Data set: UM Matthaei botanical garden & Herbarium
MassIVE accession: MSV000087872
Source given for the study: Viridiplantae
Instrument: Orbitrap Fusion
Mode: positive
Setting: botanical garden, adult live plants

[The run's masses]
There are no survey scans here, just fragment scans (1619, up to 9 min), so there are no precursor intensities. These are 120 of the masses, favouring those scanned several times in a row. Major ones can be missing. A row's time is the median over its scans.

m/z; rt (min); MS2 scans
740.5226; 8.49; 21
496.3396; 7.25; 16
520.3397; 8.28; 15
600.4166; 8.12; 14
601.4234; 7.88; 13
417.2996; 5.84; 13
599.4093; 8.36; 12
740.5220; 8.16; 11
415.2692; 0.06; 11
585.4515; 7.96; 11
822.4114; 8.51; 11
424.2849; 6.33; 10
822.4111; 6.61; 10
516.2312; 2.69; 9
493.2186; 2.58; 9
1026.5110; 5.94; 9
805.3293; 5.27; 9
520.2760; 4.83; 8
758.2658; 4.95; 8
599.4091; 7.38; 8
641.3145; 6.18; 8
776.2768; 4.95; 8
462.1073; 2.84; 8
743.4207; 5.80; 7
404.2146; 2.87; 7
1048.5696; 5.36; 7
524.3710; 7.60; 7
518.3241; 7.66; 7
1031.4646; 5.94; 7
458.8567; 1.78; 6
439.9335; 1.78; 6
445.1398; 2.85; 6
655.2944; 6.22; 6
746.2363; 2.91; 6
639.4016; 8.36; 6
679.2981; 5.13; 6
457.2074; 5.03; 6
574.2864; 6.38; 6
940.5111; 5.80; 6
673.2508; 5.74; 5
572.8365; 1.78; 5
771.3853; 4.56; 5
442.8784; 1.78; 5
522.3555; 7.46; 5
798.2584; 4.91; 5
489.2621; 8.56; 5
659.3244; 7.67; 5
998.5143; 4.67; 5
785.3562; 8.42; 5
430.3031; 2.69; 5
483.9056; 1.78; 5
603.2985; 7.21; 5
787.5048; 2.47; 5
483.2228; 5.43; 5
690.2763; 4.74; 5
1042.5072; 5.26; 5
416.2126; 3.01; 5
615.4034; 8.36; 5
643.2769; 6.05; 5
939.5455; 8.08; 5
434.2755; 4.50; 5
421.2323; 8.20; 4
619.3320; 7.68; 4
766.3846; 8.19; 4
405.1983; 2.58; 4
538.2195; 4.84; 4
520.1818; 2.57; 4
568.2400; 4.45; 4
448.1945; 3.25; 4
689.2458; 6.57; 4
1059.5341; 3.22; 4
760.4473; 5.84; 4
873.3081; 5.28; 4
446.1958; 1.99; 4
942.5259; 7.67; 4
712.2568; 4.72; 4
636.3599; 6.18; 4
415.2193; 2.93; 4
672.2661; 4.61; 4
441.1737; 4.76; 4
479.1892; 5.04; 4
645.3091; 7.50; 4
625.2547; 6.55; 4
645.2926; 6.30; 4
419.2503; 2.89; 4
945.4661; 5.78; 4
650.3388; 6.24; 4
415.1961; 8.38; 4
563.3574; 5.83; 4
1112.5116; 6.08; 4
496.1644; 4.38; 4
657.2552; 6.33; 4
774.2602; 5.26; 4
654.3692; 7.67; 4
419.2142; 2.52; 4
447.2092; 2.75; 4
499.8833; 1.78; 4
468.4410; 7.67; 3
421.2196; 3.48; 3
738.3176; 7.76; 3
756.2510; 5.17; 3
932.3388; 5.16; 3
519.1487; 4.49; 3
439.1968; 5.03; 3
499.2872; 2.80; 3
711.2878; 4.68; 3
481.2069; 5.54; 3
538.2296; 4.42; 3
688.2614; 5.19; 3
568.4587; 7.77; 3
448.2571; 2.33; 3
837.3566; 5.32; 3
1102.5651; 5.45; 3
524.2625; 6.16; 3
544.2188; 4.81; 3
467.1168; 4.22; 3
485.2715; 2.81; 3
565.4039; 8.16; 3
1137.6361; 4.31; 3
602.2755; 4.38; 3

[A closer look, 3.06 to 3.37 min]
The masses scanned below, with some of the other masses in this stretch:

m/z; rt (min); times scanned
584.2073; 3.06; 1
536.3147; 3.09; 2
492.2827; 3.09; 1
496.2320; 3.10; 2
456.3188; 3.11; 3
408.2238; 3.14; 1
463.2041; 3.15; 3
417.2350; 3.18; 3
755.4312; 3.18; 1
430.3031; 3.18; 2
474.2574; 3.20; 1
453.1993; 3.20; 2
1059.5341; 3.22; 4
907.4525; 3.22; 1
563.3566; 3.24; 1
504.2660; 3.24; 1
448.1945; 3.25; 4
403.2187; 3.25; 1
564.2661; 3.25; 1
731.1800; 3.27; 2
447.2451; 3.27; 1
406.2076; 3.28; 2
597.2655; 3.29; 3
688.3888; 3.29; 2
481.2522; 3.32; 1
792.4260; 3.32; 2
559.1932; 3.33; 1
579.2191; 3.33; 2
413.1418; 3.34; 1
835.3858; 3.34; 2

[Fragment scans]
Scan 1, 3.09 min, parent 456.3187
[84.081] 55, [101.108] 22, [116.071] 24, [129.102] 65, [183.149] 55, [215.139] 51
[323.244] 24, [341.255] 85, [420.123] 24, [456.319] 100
Ion C22H42N5O5+, likely [M+H]+ of C22H41N5O5; structure open. (p = 0.93).
Assigned peaks: 456.319 precursor | 341.255 C17H33N4O3+ | 323.244 C17H31N4O2+ | 215.139 C10H19N2O3+ | 183.149 C10H19N2O+ | 129.102 C6H13N2O+ | 116.071 C5H10NO2+ | 101.108 C5H13N2+ | 84.081 C5H10N+
Chance of each structure for C22H41N5O5 [M+H]+: CC(C)CC(NC(=O)C(NC(=O)C(N)CCCCN)C(C)C)C(=O)N1CCCC1C(=O)O (in silico) 0.07 | CCC(C)C(NC(=O)C(NC(=O)C(N)CCCCN)C(C)C)C(=O)N1CCCC1C(=O)O (in silico) 0.06 | not listed 0.87

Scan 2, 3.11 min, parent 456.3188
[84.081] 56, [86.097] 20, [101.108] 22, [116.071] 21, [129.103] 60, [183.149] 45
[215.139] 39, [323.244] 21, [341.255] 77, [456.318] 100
Ion C22H42N5O5+, likely [M+H]+ of C22H41N5O5; structure open. (p = 0.94).
Assigned peaks: 456.318 precursor | 341.255 C17H33N4O3+ | 323.244 C17H31N4O2+ | 215.139 C10H19N2O3+ | 183.149 C10H19N2O+ | 129.103 C6H13N2O+ | 116.071 C5H10NO2+ | 101.108 C5H13N2+ | 86.097 C5H12N+ | 84.081 C5H10N+
Chance of each structure for C22H41N5O5 [M+H]+: CC(C)CC(NC(=O)C(NC(=O)C(N)CCCCN)C(C)C)C(=O)N1CCCC1C(=O)O (in silico) 0.07 | CCC(C)C(NC(=O)C(NC(=O)C(N)CCCCN)C(C)C)C(=O)N1CCCC1C(=O)O (in silico) 0.06 | not listed 0.87

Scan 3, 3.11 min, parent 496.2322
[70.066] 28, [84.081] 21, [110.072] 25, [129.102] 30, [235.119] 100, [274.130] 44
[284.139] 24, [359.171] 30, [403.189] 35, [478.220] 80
Low-mass fragments fit 129.102 C6H13N2O+, 84.081 C5H10N+, 70.066 C4H8N+.

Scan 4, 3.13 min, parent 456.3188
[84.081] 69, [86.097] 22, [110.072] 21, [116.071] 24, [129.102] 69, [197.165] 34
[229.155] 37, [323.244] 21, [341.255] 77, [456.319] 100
Ion C22H42N5O5+, likely [M+H]+ of C22H41N5O5; structure open. (p = 0.96).
Assigned peaks: 456.319 precursor | 341.255 C17H33N4O3+ | 323.244 C17H31N4O2+ | 229.155 C11H21N2O3+ | 197.165 C11H21N2O+ | 129.102 C6H13N2O+ | 116.071 C5H10NO2+ | 110.072 C5H8N3+ | 86.097 C5H12N+ | 84.081 C5H10N+
Chance of each structure for C22H41N5O5 [M+H]+: CC(C)CC(NC(=O)C(NC(=O)C(N)CCCCN)C(C)C)C(=O)N1CCCC1C(=O)O (in silico) 0.07 | CCC(C)C(NC(=O)C(NC(=O)C(N)CCCCN)C(C)C)C(=O)N1CCCC1C(=O)O (in silico) 0.06 | not listed 0.87

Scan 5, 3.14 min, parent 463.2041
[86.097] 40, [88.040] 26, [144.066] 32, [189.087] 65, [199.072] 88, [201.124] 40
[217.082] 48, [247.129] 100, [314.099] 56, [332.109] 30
Ion C18H31N4O10+, likely [M+H]+ of C18H30N4O10; structure open. (p = 1.00).
Assigned peaks: 332.109 C12H18N3O8+ | 314.099 C12H16N3O7+ | 247.129 C10H19N2O5+ | 217.082 C8H13N2O5+ | 201.124 C9H17N2O3+ | 199.072 C8H11N2O4+ | 189.087 C7H13N2O4+ | 144.066 C6H10NO3+ | 88.040 C3H6NO2+ | 86.097 C5H12N+

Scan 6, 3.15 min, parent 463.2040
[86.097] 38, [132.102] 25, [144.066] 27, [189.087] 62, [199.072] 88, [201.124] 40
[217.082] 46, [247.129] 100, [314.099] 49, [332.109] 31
Ion C18H31N4O10+, likely [M+H]+ of C18H30N4O10; structure open. (p = 1.00). Class: Polypeptides.
Assigned peaks: 332.109 C12H18N3O8+ | 314.099 C12H16N3O7+ | 247.129 C10H19N2O5+ | 217.082 C8H13N2O5+ | 201.124 C9H17N2O3+ | 199.072 C8H11N2O4+ | 189.087 C7H13N2O4+ | 144.066 C6H10NO3+ | 132.102 C6H14NO2+ | 86.097 C5H12N+

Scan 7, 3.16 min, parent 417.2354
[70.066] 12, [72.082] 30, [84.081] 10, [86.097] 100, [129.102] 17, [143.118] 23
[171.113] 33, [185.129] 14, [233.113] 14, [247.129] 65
Ion C18H33N4O7+, likely [M+H]+ of C18H32N4O7; structure open. (p = 0.95).
Assigned peaks: 247.129 C10H19N2O5+ | 233.113 C9H17N2O5+ | 185.129 C9H17N2O2+ | 171.113 C8H15N2O2+ | 143.118 C7H15N2O+ | 129.102 C6H13N2O+ | 86.097 C5H12N+ | 84.081 C5H10N+ | 72.082 C4H10N+ | 70.066 C4H8N+

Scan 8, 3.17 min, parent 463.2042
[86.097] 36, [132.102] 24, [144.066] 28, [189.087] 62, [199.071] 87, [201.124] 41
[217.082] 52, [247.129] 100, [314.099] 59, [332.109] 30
Ion C18H31N4O10+, likely [M+H]+ of C18H30N4O10; structure open. (p = 1.00).
Assigned peaks: 332.109 C12H18N3O8+ | 314.099 C12H16N3O7+ | 247.129 C10H19N2O5+ | 217.082 C8H13N2O5+ | 201.124 C9H17N2O3+ | 199.071 C8H11N2O4+ | 189.087 C7H13N2O4+ | 144.066 C6H10NO3+ | 132.102 C6H14NO2+ | 86.097 C5H12N+

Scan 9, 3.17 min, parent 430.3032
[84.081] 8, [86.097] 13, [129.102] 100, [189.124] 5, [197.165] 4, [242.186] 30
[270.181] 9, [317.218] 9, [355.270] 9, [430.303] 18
Ion C20H40N5O5+, likely [M+H]+ of C20H39N5O5; structure open. (p = 1.00).
Assigned peaks: 430.303 precursor | 355.270 C18H35N4O3+ | 317.218 C14H29N4O4+ | 270.181 C13H24N3O3+ | 242.186 C12H24N3O2+ | 197.165 C11H21N2O+ | 189.124 C8H17N2O3+ | 129.102 C6H13N2O+ | 86.097 C5H12N+ | 84.081 C5H10N+

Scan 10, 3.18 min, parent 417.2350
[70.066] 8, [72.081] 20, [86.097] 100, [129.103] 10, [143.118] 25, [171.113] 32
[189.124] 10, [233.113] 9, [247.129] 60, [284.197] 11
Ion C18H33N4O7+, likely [M+H]+ of C18H32N4O7; structure open. (p = 0.96).
Assigned peaks: 284.197 C14H26N3O3+ | 247.129 C10H19N2O5+ | 233.113 C9H17N2O5+ | 189.124 C8H17N2O3+ | 171.113 C8H15N2O2+ | 143.118 C7H15N2O+ | 129.103 C6H13N2O+ | 86.097 C5H12N+ | 72.081 C4H10N+ | 70.066 C4H8N+

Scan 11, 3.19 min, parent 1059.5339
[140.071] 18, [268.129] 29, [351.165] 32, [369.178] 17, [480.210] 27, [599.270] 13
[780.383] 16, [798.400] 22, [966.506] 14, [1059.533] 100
Low-mass fragments fit 140.071 C7H10NO2+.

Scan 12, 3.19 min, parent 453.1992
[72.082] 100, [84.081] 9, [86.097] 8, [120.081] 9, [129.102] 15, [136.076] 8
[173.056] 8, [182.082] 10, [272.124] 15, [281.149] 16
Low-mass fragments fit 173.056 C6H9N2O4+, 136.076 C8H10NO+, 129.102 C6H13N2O+, 120.081 C8H10N+, 86.097 C5H12N+, 84.081 C5H10N+, 72.082 C4H10N+. Tentative formulas, best first: C21H25N8O4+ 0.28.

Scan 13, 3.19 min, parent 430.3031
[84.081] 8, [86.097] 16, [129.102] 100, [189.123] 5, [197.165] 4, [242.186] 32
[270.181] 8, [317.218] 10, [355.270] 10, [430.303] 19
Ion C20H40N5O5+, likely [M+H]+ of C20H39N5O5; structure open. (p = 1.00).
Assigned peaks: 430.303 precursor | 355.270 C18H35N4O3+ | 317.218 C14H29N4O4+ | 270.181 C13H24N3O3+ | 242.186 C12H24N3O2+ | 197.165 C11H21N2O+ | 189.123 C8H17N2O3+ | 129.102 C6H13N2O+ | 86.097 C5H12N+ | 84.081 C5H10N+

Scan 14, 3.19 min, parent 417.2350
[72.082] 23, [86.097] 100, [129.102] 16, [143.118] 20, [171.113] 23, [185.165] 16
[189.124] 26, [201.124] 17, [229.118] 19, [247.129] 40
Ion C18H33N4O7+, likely [M+H]+ of C18H32N4O7; structure open. (p = 0.93). Class: Polypeptides.
Assigned peaks: 247.129 C10H19N2O5+ | 229.118 C10H17N2O4+ | 201.124 C9H17N2O3+ | 189.124 C8H17N2O3+ | 185.165 C10H21N2O+ | 171.113 C8H15N2O2+ | 143.118 C7H15N2O+ | 129.102 C6H13N2O+ | 86.097 C5H12N+ | 72.082 C4H10N+

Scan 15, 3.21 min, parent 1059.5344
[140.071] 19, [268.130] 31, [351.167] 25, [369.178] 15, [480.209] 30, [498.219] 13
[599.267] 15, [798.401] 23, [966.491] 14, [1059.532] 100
Low-mass fragments fit 140.071 C7H10NO2+.

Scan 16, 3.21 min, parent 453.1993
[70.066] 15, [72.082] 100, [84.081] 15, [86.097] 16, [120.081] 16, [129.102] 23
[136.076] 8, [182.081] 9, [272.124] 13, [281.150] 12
Low-mass fragments fit 136.076 C8H10NO+, 129.102 C6H13N2O+, 120.081 C8H10N+, 86.097 C5H12N+, 84.081 C5H10N+, 72.082 C4H10N+, 70.066 C4H8N+.

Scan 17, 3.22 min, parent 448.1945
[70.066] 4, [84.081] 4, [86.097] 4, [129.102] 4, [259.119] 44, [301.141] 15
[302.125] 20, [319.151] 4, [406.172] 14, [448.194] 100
Ion C19H26N7O6+, likely [M+H]+ of C19H25N7O6; structure open. (p = 0.96).
Assigned peaks: 448.194 precursor | 406.172 C18H24N5O6+ | 319.151 C14H19N6O3+ | 302.125 C14H16N5O3+ | 259.119 C13H15N4O2+ | 129.102 C6H13N2O+ | 86.097 C5H12N+ | 84.081 C5H10N+ | 70.066 C4H8N+
Chance of each structure for C19H25N7O6 [M+H]+: NC1=NC2NCC(CNc3ccc(C(=O)NC(CCC(=O)O)C(=O)O)cc3)NC2C(=O)N1 0.12 | NC1(CNc2ccc(C(=O)NC(CCC(=O)O)C(=O)O)cc2)NC(=O)C2=C(NCCN2)N1 0.03 | not listed 0.85

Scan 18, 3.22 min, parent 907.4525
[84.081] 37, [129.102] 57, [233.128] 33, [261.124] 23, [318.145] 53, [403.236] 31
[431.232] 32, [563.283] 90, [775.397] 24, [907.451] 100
Low-mass fragments fit 129.102 C6H13N2O+, 84.081 C5H10N+.

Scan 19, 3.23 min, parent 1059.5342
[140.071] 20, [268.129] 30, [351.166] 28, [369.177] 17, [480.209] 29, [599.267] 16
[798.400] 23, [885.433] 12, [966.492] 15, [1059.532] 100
Low-mass fragments fit 140.071 C7H10NO2+.

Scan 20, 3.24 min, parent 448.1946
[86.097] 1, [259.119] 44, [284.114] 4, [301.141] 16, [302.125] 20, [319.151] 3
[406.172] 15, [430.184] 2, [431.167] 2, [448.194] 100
[M+H]+ of C19H25N7O6; best candidate, uncertain: NC1=NC2NCC(CNc3ccc(C(=O)NC(CCC(=O)O)C(=O)O)cc3)NC2C(=O)N1. (p = 0.58). Class: Carboxylic acids and derivatives.
Assigned peaks: 448.194 precursor | 406.172 C18H24N5O6+ | 319.151 C14H19N6O3+ | 302.125 C14H16N5O3+
Chance of each structure for C19H25N7O6 [M+H]+: NC1=NC2NCC(CNc3ccc(C(=O)NC(CCC(=O)O)C(=O)O)cc3)NC2C(=O)N1 0.58 | not listed 0.42

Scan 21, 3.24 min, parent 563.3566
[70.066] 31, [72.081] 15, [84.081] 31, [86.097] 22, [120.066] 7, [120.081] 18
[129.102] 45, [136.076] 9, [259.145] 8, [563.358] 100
Low-mass fragments fit 136.076 C8H10NO+, 129.102 C6H13N2O+, 120.081 C8H10N+, 120.066 C4H10NO3+, 86.097 C5H12N+, 84.081 C5H10N+, 72.081 C4H10N+, 70.066 C4H8N+.

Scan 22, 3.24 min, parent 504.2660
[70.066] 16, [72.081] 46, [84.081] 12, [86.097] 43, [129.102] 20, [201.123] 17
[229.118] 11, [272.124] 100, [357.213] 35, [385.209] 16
Ion C21H38N5O9+, likely [M+H]+ of C21H37N5O9; structure open. (p = 0.98).
Assigned peaks: 385.209 C17H29N4O6+ | 272.124 C11H18N3O5+ | 229.118 C10H17N2O4+ | 201.123 C9H17N2O3+ | 129.102 C6H13N2O+ | 86.097 C5H12N+ | 84.081 C5H10N+ | 72.081 C4H10N+ | 70.066 C4H8N+
Chance of each structure for C21H37N5O9 [M+H]+: CC(C)CC(NC(=O)C(CC(=O)O)NC(=O)CNC(=O)C(N)C(C)C)C(=O)NC(C(=O)O)C(C)O (in silico) 0.11 | not listed 0.89

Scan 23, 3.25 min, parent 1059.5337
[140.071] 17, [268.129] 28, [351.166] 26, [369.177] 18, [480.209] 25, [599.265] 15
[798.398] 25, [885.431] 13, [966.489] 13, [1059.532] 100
Low-mass fragments fit 140.071 C7H10NO2+.

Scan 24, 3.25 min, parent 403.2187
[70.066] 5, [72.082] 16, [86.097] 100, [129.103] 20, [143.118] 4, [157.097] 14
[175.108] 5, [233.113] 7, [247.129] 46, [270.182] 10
Ion C17H31N4O7+, likely [M+H]+ of C17H30N4O7; structure open. (p = 0.88).
Assigned peaks: 270.182 C13H24N3O3+ | 247.129 C10H19N2O5+ | 233.113 C9H17N2O5+ | 175.108 C7H15N2O3+ | 157.097 C7H13N2O2+ | 143.118 C7H15N2O+ | 129.103 C6H13N2O+ | 86.097 C5H12N+ | 72.082 C4H10N+ | 70.066 C4H8N+

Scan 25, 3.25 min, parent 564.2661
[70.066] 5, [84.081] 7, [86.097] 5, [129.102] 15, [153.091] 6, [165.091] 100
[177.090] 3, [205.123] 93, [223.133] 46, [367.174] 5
Ion C25H42NO13+, likely [M+NH4]+ of C25H38O13; structure open. (p = 0.94).
Assigned peaks: 223.133 C13H19O3+ | 205.123 C13H17O2+ | 165.091 C10H13O2+ | 153.091 C9H13O2+

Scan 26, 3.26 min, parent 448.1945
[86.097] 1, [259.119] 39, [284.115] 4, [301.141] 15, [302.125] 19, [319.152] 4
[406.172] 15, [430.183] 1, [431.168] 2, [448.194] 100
Ion C19H26N7O6+, likely [M+H]+ of C19H25N7O6; structure open. (p = 0.97).
Assigned peaks: 448.194 precursor | 431.168 C19H23N6O6+ | 406.172 C18H24N5O6+ | 319.152 C14H19N6O3+ | 302.125 C14H16N5O3+
Chance of each structure for C19H25N7O6 [M+H]+: NC1=NC2NCC(CNc3ccc(C(=O)NC(CCC(=O)O)C(=O)O)cc3)NC2C(=O)N1 0.13 | NC1(CNc2ccc(C(=O)NC(CCC(=O)O)C(=O)O)cc2)NC(=O)C2=C(NCCN2)N1 0.03 | not listed 0.84

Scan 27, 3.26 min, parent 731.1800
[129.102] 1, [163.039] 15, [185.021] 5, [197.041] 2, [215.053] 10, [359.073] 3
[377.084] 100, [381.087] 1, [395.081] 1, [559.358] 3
The ion is C32H36NaO18+. (p = 0.98).
Assigned peaks: 377.084 C16H18NaO9+ | 215.053 C7H12NaO6+ | 185.021 C9H6NaO3+ | 163.039 C9H7O3+

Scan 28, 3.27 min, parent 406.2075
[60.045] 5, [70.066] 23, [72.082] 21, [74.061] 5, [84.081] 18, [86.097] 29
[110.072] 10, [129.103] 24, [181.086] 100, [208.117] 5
Best ion formula, uncertain: C18H32NO9+. A better scan would help confirm this. (p = 0.78).
Assigned peaks: 208.117 C8H18NO5+ | 181.086 C10H13O3+ | 86.097 C5H12N+ | 84.081 C5H10N+ | 74.061 C3H8NO+ | 72.082 C4H10N+ | 70.066 C4H8N+ | 60.045 C2H6NO+

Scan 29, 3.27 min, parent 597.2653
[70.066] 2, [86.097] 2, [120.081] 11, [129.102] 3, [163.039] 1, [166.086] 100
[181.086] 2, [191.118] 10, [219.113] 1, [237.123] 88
Low-mass fragments fit 120.081 C8H10N+. Tentative formulas, best first: C28H41N2O12+ 0.47.

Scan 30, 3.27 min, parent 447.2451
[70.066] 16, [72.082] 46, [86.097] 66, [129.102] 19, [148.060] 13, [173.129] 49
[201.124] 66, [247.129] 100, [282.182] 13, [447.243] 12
Ion C19H35N4O8+, likely [M+H]+ of C19H34N4O8; structure open. (p = 0.90).
Assigned peaks: 447.243 precursor | 282.182 C14H24N3O3+ | 247.129 C10H19N2O5+ | 201.124 C9H17N2O3+ | 173.129 C8H17N2O2+ | 148.060 C5H10NO4+ | 129.102 C6H13N2O+ | 86.097 C5H12N+ | 72.082 C4H10N+ | 70.066 C4H8N+

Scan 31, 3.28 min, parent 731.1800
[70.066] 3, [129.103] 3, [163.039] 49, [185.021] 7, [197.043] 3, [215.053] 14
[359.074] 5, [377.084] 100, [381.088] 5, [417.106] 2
The ion is C32H36NaO18+. (p = 0.98).
Assigned peaks: 377.084 C16H18NaO9+ | 359.074 C16H16NaO8+ | 215.053 C7H12NaO6+ | 185.021 C9H6NaO3+ | 163.039 C9H7O3+

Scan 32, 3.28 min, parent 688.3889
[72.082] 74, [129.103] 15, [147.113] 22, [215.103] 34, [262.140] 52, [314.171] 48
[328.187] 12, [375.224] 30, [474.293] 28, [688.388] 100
Low-mass fragments fit 147.113 C6H15N2O2+, 129.103 C6H13N2O+, 72.082 C4H10N+.

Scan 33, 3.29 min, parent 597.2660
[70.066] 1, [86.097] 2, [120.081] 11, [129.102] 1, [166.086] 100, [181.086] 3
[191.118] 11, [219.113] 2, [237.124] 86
Low-mass fragments fit 120.081 C8H10N+. Tentative formulas, best first: C28H41N2O12+ 0.41.

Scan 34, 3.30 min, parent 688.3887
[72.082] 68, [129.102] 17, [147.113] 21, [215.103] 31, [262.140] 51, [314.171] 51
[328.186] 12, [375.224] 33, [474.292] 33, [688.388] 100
Low-mass fragments fit 147.113 C6H15N2O2+, 129.102 C6H13N2O+, 72.082 C4H10N+.

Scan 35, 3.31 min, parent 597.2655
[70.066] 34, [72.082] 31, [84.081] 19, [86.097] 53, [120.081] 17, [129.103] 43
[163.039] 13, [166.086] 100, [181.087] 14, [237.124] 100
Best ion formula, uncertain: C28H41N2O12+. Another ion of the same compound would help confirm this. (p = 0.76).
Assigned peaks: 237.124 C12H17N2O3+ | 181.087 C10H13O3+ | 166.086 C9H12NO2+ | 163.039 C9H7O3+ | 129.103 C6H13N2O+ | 120.081 C8H10N+ | 86.097 C5H12N+ | 84.081 C5H10N+ | 72.082 C4H10N+ | 70.066 C4H8N+

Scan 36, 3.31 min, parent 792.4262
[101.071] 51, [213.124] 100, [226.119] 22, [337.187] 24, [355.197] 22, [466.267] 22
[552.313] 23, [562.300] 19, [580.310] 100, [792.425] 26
Ion C36H58N9O11+, likely [M+H]+ of C36H57N9O11; structure open. (p = 0.93).
Assigned peaks: 792.425 precursor | 580.310 C26H42N7O8+ | 226.119 C10H16N3O3+ | 213.124 C10H17N2O3+ | 101.071 C4H9N2O+

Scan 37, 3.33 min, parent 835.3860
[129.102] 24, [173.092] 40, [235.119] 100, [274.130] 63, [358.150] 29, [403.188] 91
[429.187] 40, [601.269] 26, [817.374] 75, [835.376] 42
Low-mass fragments fit 173.092 C7H13N2O3+, 129.102 C6H13N2O+.

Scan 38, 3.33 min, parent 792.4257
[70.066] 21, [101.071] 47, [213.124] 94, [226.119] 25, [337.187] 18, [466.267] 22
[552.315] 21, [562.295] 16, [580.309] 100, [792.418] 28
Ion C36H58N9O11+, likely [M+H]+ of C36H57N9O11; structure open. (p = 0.93).
Assigned peaks: 792.418 precursor | 580.309 C26H42N7O8+ | 562.295 C21H40N9O9+ | 226.119 C10H16N3O3+ | 213.124 C10H17N2O3+ | 101.071 C4H9N2O+ | 70.066 C4H8N+

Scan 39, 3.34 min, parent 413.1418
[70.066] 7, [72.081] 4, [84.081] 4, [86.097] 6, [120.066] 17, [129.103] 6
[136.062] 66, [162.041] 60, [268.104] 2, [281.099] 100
[M+H]+ of C15H20N6O8. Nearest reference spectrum N6-Threonylcarbamoyladenosine, CC(O)C(NC(=O)Nc1ncnc2c1ncn2C1OC(CO)C(O)C1O)C(=O)O; the fit is partial, so an isomer is as likely.
Assigned peaks: 281.099 C10H13N6O4+ | 162.041 C6H4N5O+ | 136.062 C5H6N5+ | 120.066 C4H10NO3+

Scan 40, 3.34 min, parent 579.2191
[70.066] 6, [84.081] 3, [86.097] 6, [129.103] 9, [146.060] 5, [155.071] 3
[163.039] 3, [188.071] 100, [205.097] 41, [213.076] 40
Best ion formula, uncertain: C27H35N2O12+. (p = 0.57).
Assigned peaks: 213.076 C10H13O5+ | 205.097 C11H13N2O2+ | 188.071 C11H10NO2+ | 146.060 C9H8NO+ | 129.103 C6H13N2O+ | 86.097 C5H12N+ | 70.066 C4H8N+

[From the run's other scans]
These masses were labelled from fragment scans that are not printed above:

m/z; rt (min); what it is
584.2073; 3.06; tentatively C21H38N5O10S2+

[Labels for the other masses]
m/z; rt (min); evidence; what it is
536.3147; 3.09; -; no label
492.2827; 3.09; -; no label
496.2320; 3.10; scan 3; no label
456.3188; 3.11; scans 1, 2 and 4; probably C22H41N5O5 [M+H]+
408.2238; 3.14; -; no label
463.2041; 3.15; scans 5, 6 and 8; probably C18H30N4O10 [M+H]+
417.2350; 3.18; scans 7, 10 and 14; probably C18H32N4O7 [M+H]+
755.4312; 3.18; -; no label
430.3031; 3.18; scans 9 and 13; probably C20H39N5O5 [M+H]+
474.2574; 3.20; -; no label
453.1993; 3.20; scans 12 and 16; no label
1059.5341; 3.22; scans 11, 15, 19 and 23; no label
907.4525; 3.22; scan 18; no label
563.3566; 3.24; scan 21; no label
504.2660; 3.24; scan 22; probably C21H37N5O9 [M+H]+
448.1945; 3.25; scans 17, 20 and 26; tentatively NC1=NC2NCC(CNc3ccc(C(=O)NC(CCC(=O)O)C(=O)O)cc3)NC2C(=O)N1, C19H25N7O6 [M+H]+
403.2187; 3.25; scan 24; probably C17H30N4O7 [M+H]+
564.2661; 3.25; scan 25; probably C25H38O13 [M+NH4]+
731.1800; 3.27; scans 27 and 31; C32H36NaO18+
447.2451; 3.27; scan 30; probably C19H34N4O8 [M+H]+
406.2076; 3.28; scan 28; tentatively C18H32NO9+
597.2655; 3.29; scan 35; tentatively C28H41N2O12+
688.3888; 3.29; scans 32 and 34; no label
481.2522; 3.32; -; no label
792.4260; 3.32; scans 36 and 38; probably C36H57N9O11 [M+H]+
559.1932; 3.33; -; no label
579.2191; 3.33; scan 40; tentatively C27H35N2O12+
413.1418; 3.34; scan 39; tentatively N6-Threonylcarbamoyladenosine or an isomer, C15H20N6O8 [M+H]+
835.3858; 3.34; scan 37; no label